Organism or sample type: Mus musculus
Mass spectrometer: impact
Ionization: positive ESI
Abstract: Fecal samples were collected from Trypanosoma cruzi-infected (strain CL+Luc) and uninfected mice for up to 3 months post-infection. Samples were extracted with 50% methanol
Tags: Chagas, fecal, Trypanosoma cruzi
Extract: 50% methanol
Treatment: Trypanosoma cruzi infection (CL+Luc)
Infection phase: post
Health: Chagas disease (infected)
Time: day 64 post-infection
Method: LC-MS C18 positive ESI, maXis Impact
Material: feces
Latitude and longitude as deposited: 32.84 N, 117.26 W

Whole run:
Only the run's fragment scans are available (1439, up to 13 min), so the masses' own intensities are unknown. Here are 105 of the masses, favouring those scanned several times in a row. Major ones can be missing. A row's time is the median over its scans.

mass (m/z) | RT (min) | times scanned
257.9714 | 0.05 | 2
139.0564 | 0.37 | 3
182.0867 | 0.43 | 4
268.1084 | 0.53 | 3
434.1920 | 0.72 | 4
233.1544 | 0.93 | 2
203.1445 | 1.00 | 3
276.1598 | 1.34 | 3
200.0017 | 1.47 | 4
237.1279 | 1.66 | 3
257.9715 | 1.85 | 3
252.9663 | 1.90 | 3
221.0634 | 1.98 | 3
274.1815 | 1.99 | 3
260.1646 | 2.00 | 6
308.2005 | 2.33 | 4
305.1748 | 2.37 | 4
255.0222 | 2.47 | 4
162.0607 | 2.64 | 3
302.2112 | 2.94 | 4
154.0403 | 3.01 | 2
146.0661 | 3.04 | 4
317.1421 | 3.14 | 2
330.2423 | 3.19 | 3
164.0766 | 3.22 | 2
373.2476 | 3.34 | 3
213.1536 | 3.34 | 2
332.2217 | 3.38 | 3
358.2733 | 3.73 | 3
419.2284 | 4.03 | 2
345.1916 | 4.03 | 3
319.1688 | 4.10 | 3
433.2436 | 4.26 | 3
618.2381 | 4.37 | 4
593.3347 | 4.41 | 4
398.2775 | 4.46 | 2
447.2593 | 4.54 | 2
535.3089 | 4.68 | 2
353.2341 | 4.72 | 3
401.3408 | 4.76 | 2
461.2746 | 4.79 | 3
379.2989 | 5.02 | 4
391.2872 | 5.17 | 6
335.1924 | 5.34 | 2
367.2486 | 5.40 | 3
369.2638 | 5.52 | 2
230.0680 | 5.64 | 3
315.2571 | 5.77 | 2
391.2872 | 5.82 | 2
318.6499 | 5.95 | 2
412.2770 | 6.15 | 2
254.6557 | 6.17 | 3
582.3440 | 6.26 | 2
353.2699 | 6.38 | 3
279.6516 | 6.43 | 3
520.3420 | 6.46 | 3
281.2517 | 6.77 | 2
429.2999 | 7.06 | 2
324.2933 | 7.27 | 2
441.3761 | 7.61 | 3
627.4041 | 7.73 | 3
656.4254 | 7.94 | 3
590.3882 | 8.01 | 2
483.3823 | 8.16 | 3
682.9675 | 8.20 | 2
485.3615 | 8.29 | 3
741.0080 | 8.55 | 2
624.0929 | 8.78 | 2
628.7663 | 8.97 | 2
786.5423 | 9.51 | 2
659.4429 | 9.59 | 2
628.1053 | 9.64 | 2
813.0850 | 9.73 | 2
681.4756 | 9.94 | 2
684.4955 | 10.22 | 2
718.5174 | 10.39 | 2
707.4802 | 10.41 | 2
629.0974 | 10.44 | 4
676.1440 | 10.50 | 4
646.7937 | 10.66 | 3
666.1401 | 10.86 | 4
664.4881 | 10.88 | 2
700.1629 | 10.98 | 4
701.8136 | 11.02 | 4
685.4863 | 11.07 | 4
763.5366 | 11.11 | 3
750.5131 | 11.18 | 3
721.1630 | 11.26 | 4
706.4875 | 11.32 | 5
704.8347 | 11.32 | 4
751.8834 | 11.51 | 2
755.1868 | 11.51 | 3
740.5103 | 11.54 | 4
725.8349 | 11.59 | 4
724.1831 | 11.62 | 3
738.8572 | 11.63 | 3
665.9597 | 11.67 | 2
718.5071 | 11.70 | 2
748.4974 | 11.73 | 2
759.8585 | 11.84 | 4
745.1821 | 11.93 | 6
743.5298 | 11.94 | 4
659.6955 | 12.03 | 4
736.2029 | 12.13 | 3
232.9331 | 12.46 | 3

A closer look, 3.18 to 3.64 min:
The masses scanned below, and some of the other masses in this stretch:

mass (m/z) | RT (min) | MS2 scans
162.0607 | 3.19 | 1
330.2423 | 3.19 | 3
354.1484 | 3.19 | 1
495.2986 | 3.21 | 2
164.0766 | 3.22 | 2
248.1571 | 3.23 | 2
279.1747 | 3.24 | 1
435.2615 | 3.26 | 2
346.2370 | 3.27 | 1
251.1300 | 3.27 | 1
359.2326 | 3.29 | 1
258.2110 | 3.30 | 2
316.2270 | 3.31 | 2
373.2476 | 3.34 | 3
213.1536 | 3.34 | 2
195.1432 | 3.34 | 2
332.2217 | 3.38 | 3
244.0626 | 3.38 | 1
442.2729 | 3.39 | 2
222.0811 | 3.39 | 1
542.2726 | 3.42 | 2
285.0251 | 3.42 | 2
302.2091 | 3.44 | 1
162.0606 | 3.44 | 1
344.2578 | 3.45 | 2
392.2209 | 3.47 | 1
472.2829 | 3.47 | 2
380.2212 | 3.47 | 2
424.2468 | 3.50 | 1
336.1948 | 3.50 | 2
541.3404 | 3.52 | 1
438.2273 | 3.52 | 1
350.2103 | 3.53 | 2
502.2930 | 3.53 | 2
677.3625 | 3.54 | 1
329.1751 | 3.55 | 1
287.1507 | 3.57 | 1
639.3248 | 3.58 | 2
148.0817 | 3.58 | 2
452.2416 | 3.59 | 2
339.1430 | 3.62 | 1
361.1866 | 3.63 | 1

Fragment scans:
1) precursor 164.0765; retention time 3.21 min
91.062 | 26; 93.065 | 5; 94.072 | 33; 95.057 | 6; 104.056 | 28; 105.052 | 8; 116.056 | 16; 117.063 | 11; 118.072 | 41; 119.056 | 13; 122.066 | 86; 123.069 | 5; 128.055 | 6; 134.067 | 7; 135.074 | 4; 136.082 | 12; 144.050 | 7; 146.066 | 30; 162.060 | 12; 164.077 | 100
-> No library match. No formula scored well. Precursor loses H2O to 146.066, C2H2O to 122.066, CH2O2 to 118.072, C2H4O2 to 104.056.

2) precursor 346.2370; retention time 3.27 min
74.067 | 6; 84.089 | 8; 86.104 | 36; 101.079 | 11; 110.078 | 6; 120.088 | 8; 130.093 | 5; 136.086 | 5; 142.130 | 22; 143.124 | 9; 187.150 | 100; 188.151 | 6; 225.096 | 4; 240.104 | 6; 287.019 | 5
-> Ion C16H32N3O5+, likely [M+H]+ of C16H31N3O5; structure open. A better scan would help confirm this. Confidence 0.75.
Annotated peaks: 136.086: C7H10N3+; 187.150: C14H19+

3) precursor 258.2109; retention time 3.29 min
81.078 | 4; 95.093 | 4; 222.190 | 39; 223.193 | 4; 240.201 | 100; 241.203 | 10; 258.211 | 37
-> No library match. No formula scored well. Precursor loses H2O to 240.201, 2 H2O to 222.190.

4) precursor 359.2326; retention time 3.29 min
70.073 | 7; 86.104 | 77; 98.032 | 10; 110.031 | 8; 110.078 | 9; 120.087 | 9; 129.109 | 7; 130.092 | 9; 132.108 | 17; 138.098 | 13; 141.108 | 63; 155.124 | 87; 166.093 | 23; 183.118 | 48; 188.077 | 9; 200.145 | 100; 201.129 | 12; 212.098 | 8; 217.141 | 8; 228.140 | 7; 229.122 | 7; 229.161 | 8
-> Tentative composition C16H31N4O5+. A better scan would help confirm this. Much of the strong signal is not assigned to this ion.

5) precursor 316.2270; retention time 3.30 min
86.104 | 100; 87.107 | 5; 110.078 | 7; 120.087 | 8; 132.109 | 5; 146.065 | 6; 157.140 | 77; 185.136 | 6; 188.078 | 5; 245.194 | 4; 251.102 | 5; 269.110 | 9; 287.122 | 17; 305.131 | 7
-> Ion C15H30N3O4+, likely [M+H]+ of C15H29N3O4; structure open. Much of the strong signal is not assigned to this ion.

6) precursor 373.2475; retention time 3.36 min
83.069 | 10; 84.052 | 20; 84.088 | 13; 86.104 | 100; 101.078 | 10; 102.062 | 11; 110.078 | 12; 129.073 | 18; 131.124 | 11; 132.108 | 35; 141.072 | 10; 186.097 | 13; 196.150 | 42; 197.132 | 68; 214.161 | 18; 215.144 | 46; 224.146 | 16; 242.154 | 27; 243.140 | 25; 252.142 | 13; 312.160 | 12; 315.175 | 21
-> Ion C17H33N4O5+, likely [M+H]+ of C17H32N4O5; structure open. Much of the strong signal is not assigned to this ion.

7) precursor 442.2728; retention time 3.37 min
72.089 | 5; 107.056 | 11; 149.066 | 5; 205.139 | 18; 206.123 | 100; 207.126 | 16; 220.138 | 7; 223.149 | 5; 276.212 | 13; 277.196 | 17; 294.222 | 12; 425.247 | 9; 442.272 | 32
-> Ion C25H36N3O4+, likely [M+H]+ of C25H35N3O4; structure open. Much of the strong signal is not assigned to this ion.

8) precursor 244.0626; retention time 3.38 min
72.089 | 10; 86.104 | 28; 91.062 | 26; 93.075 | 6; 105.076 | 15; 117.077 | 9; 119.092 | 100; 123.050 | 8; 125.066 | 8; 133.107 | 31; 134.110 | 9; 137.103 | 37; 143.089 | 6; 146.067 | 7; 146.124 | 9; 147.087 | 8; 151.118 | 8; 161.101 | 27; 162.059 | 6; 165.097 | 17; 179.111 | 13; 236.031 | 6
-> Tentative composition C8H15NNaO4S+. Another ion of the same compound would help confirm this. Much of the strong signal is not assigned to this ion.

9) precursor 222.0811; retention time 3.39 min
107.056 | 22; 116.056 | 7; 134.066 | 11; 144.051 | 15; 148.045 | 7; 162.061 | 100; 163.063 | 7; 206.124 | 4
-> Tentative composition C8H16NO4S+. A better scan would help confirm this. Much of the strong signal is not assigned to this ion.

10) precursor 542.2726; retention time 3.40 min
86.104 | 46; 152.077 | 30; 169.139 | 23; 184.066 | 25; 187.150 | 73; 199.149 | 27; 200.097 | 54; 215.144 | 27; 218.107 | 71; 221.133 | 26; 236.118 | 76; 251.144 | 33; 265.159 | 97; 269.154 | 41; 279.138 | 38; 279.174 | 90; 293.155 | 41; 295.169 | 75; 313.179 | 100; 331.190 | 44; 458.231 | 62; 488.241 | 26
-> Ion C25H40N3O10+, likely [M+H]+ of C25H39N3O10; structure open. Confidence 0.95.
Annotated peaks: 187.150: C14H19+; 199.149: C15H19+; 215.144: C15H19O+; 221.133: C17H17+; 251.144: C18H19O+; 265.159: C19H21O+; 269.154: C18H21O2+; 293.155: C20H21O2+; 458.231: C24H32N3O6+; 488.241: C25H34N3O7+ (3 H2O lost)
Structure candidates for C25H39N3O10 [M+H]+, most likely first: 0.18 CC(C)CC(NC(=O)C(NCC(=O)C(O)C(O)C(O)CO)C(C)O)C(=O)NC(Cc1ccccc1)C(=O)O (in silico); 0.03 CCC(C)C(NC(=O)C(NCC(=O)C(O)C(O)C(O)CO)C(C)O)C(=O)NC(Cc1ccccc1)C(=O)O (in silico); 0.79 none of these

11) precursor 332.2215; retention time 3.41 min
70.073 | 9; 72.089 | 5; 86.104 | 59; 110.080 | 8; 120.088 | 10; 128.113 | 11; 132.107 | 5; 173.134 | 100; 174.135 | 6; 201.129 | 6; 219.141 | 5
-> Tentative composition C15H30N3O5+. Confidence 0.68.
Annotated peaks: 173.134: C13H17+; 201.129: C14H17O+; 219.141: C14H19O2+
Structure candidates for C15H29N3O5 [M+H]+, most likely first: 0.15 Ser-Leu-Leu, CC(C)CC(NC(=O)C(CC(C)C)NC(=O)C(N)CO)C(=O)O; 0.04 Ser-Ile-Ile, CCC(C)C(NC(=O)C(NC(=O)C(N)CO)C(C)CC)C(=O)O; 0.04 Thr-Val-Leu, CC(C)CC(NC(=O)C(NC(=O)C(N)C(C)O)C(C)C)C(=O)O; 0.04 Ser-Ile-Leu, CCC(C)C(NC(=O)C(N)CO)C(=O)NC(CC(C)C)C(=O)O; 0.03 Ser-Leu-Ile, CCC(C)C(NC(=O)C(CC(C)C)NC(=O)C(N)CO)C(=O)O; 0.70 none of these

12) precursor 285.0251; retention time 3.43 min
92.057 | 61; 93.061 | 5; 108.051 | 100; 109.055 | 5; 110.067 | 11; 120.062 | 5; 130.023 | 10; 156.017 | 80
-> Tentative composition C10H10ClN4O2S+. A better scan would help confirm this. Much of the strong signal is not assigned to this ion.

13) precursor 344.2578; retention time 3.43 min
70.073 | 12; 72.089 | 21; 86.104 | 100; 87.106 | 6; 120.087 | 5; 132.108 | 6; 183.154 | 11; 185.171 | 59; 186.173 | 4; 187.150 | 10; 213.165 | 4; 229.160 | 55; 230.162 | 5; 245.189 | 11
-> Ion C17H34N3O4+, likely [M+H]+ of C17H33N3O4; structure open. Much of the strong signal is not assigned to this ion.

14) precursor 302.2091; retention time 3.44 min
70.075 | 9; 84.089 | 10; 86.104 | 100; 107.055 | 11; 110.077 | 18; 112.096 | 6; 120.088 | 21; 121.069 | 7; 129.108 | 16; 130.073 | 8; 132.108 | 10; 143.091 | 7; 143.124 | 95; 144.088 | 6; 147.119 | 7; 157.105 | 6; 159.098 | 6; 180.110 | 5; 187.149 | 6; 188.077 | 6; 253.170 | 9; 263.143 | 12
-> The ion is C14H28N3O4+. A better scan would help confirm this. Much of the strong signal is not assigned to this ion.

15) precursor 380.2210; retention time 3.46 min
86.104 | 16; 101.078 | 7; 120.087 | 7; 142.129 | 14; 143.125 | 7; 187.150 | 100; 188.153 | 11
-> Ion C19H30N3O5+, likely [M+H]+ of C19H29N3O5; structure open. Confidence 0.92.
Annotated peaks: 187.150: C14H19+
Structure candidates for C19H29N3O5 [M+H]+, most likely first: 0.12 Thr-Leu-Phe, CC(C)CC(NC(=O)C(N)C(C)O)C(=O)NC(Cc1ccccc1)C(=O)O; 0.11 Thr-Ile-Phe, CCC(C)C(NC(=O)C(N)C(C)O)C(=O)NC(Cc1ccccc1)C(=O)O; 0.77 none of these

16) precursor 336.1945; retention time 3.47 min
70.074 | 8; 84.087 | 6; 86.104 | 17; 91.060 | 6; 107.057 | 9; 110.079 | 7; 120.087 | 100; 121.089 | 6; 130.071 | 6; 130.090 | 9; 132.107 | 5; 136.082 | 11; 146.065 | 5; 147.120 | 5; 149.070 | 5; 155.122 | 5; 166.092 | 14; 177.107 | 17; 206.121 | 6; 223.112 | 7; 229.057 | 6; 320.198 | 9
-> Tentative composition C17H26N3O4+. A better scan would help confirm this. Much of the strong signal is not assigned to this ion.

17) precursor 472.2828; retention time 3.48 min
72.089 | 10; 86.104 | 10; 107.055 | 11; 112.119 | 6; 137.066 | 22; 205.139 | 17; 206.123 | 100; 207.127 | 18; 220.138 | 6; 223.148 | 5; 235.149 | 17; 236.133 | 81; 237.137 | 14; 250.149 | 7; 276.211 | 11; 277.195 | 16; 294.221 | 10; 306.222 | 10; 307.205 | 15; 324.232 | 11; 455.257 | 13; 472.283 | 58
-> Tentative composition C26H38N3O5+. Confidence 0.64.
Annotated peaks: 223.148: C17H19+; 235.149: C18H19+; 455.257: C26H35N2O5+ (NH3 lost); 472.283: precursor
Structure candidates for C26H37N3O5 [M+H]+, most likely first: 0.07 COc1cc(CCC(=O)NCCCN(CCCCN)C(=O)CCc2ccc(O)cc2)ccc1O (in silico); 0.03 COc1cc(CCC(=O)NCCCCNCCCNC(=O)CCc2ccc(O)cc2)ccc1O (in silico); 0.90 none of these

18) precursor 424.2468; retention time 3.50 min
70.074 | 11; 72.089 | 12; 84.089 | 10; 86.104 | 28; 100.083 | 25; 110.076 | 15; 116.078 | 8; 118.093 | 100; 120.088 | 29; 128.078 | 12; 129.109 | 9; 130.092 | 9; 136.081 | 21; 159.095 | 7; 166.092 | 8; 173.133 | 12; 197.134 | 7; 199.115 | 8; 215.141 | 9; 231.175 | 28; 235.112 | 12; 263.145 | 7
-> The ion is C21H34N3O6+. A better scan would help confirm this. Much of the strong signal is not assigned to this ion.

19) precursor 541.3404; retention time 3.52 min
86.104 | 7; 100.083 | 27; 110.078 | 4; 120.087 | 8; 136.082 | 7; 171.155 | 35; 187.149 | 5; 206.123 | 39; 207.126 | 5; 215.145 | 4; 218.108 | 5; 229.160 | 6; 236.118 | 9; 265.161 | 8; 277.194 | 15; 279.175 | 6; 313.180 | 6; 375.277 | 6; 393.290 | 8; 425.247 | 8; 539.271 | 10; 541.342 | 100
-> Tentative composition C30H45N4O5+. A better scan would help confirm this.

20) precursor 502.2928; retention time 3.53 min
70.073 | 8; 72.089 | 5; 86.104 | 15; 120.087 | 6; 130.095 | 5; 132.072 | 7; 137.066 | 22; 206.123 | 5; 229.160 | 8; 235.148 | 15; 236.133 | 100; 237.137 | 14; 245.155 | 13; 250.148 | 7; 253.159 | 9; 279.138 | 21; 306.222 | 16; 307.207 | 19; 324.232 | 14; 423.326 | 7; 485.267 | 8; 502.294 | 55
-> Tentative composition C27H40N3O6+. Confidence 0.60.
Annotated peaks: 229.160: C16H21O+; 235.148: C18H19+; 245.155: C16H21O2+; 307.207: C22H27O+; 485.267: C27H37N2O6+ (NH3 lost); 502.294: precursor
Structure candidates for C27H39N3O6 [M+H]+, most likely first: 0.09 COc1cc(CCC(=O)NCCCN(CCCCN)C(=O)CCc2ccc(O)c(OC)c2)ccc1O (in silico); 0.04 COc1cc(CCC(=O)NCCCCNCCCNC(=O)CCc2ccc(O)c(OC)c2)ccc1O (in silico); 0.87 none of these

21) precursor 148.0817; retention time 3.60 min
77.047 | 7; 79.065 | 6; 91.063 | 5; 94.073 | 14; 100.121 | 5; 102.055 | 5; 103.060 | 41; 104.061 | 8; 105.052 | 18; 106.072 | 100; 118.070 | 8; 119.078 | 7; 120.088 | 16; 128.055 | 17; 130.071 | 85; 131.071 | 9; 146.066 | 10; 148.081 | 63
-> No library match. No formula scored well. Precursor loses H2O to 130.071, CO to 120.088, C2H2O to 106.072, CH3NO to 103.060.

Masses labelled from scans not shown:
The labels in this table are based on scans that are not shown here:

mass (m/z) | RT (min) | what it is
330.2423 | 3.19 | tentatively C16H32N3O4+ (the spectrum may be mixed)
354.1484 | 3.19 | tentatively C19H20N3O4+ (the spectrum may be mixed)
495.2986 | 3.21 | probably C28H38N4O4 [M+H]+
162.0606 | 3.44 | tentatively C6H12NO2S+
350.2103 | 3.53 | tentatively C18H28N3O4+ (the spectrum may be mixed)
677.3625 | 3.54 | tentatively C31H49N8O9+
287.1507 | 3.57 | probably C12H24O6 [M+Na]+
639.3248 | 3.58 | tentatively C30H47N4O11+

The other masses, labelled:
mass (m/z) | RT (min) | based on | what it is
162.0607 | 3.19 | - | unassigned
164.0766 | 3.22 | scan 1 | unassigned
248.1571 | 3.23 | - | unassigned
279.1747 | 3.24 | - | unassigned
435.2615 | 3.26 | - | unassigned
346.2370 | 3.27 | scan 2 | probably C16H31N3O5 [M+H]+
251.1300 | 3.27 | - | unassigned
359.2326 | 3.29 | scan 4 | tentatively C16H31N4O5+ (the spectrum may be mixed)
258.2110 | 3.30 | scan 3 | unassigned
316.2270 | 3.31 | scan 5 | probably C15H29N3O4 [M+H]+ (the spectrum may be mixed)
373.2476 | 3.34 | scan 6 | probably C17H32N4O5 [M+H]+ (the spectrum may be mixed)
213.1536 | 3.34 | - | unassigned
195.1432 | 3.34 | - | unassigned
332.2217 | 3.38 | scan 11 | tentatively C15H30N3O5+
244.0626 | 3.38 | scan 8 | tentatively C8H15NNaO4S+ (the spectrum may be mixed)
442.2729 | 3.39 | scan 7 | probably C25H35N3O4 [M+H]+ (the spectrum may be mixed)
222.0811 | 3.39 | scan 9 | tentatively C8H16NO4S+ (the spectrum may be mixed)
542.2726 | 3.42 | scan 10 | probably C25H39N3O10 [M+H]+
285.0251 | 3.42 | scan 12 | tentatively C10H10ClN4O2S+ (the spectrum may be mixed)
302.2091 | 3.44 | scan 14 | probably C14H28N3O4+ (the spectrum may be mixed)
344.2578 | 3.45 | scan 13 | probably C17H33N3O4 [M+H]+ (the spectrum may be mixed)
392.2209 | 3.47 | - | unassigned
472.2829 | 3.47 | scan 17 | tentatively C26H38N3O5+
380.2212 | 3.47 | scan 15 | probably C19H29N3O5 [M+H]+
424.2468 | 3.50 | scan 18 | probably C21H34N3O6+ (the spectrum may be mixed)
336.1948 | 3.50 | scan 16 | tentatively C17H26N3O4+ (the spectrum may be mixed)
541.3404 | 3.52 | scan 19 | tentatively C30H45N4O5+
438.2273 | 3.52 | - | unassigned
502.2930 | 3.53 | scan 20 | tentatively C27H40N3O6+
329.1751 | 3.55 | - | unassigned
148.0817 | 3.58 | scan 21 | unassigned
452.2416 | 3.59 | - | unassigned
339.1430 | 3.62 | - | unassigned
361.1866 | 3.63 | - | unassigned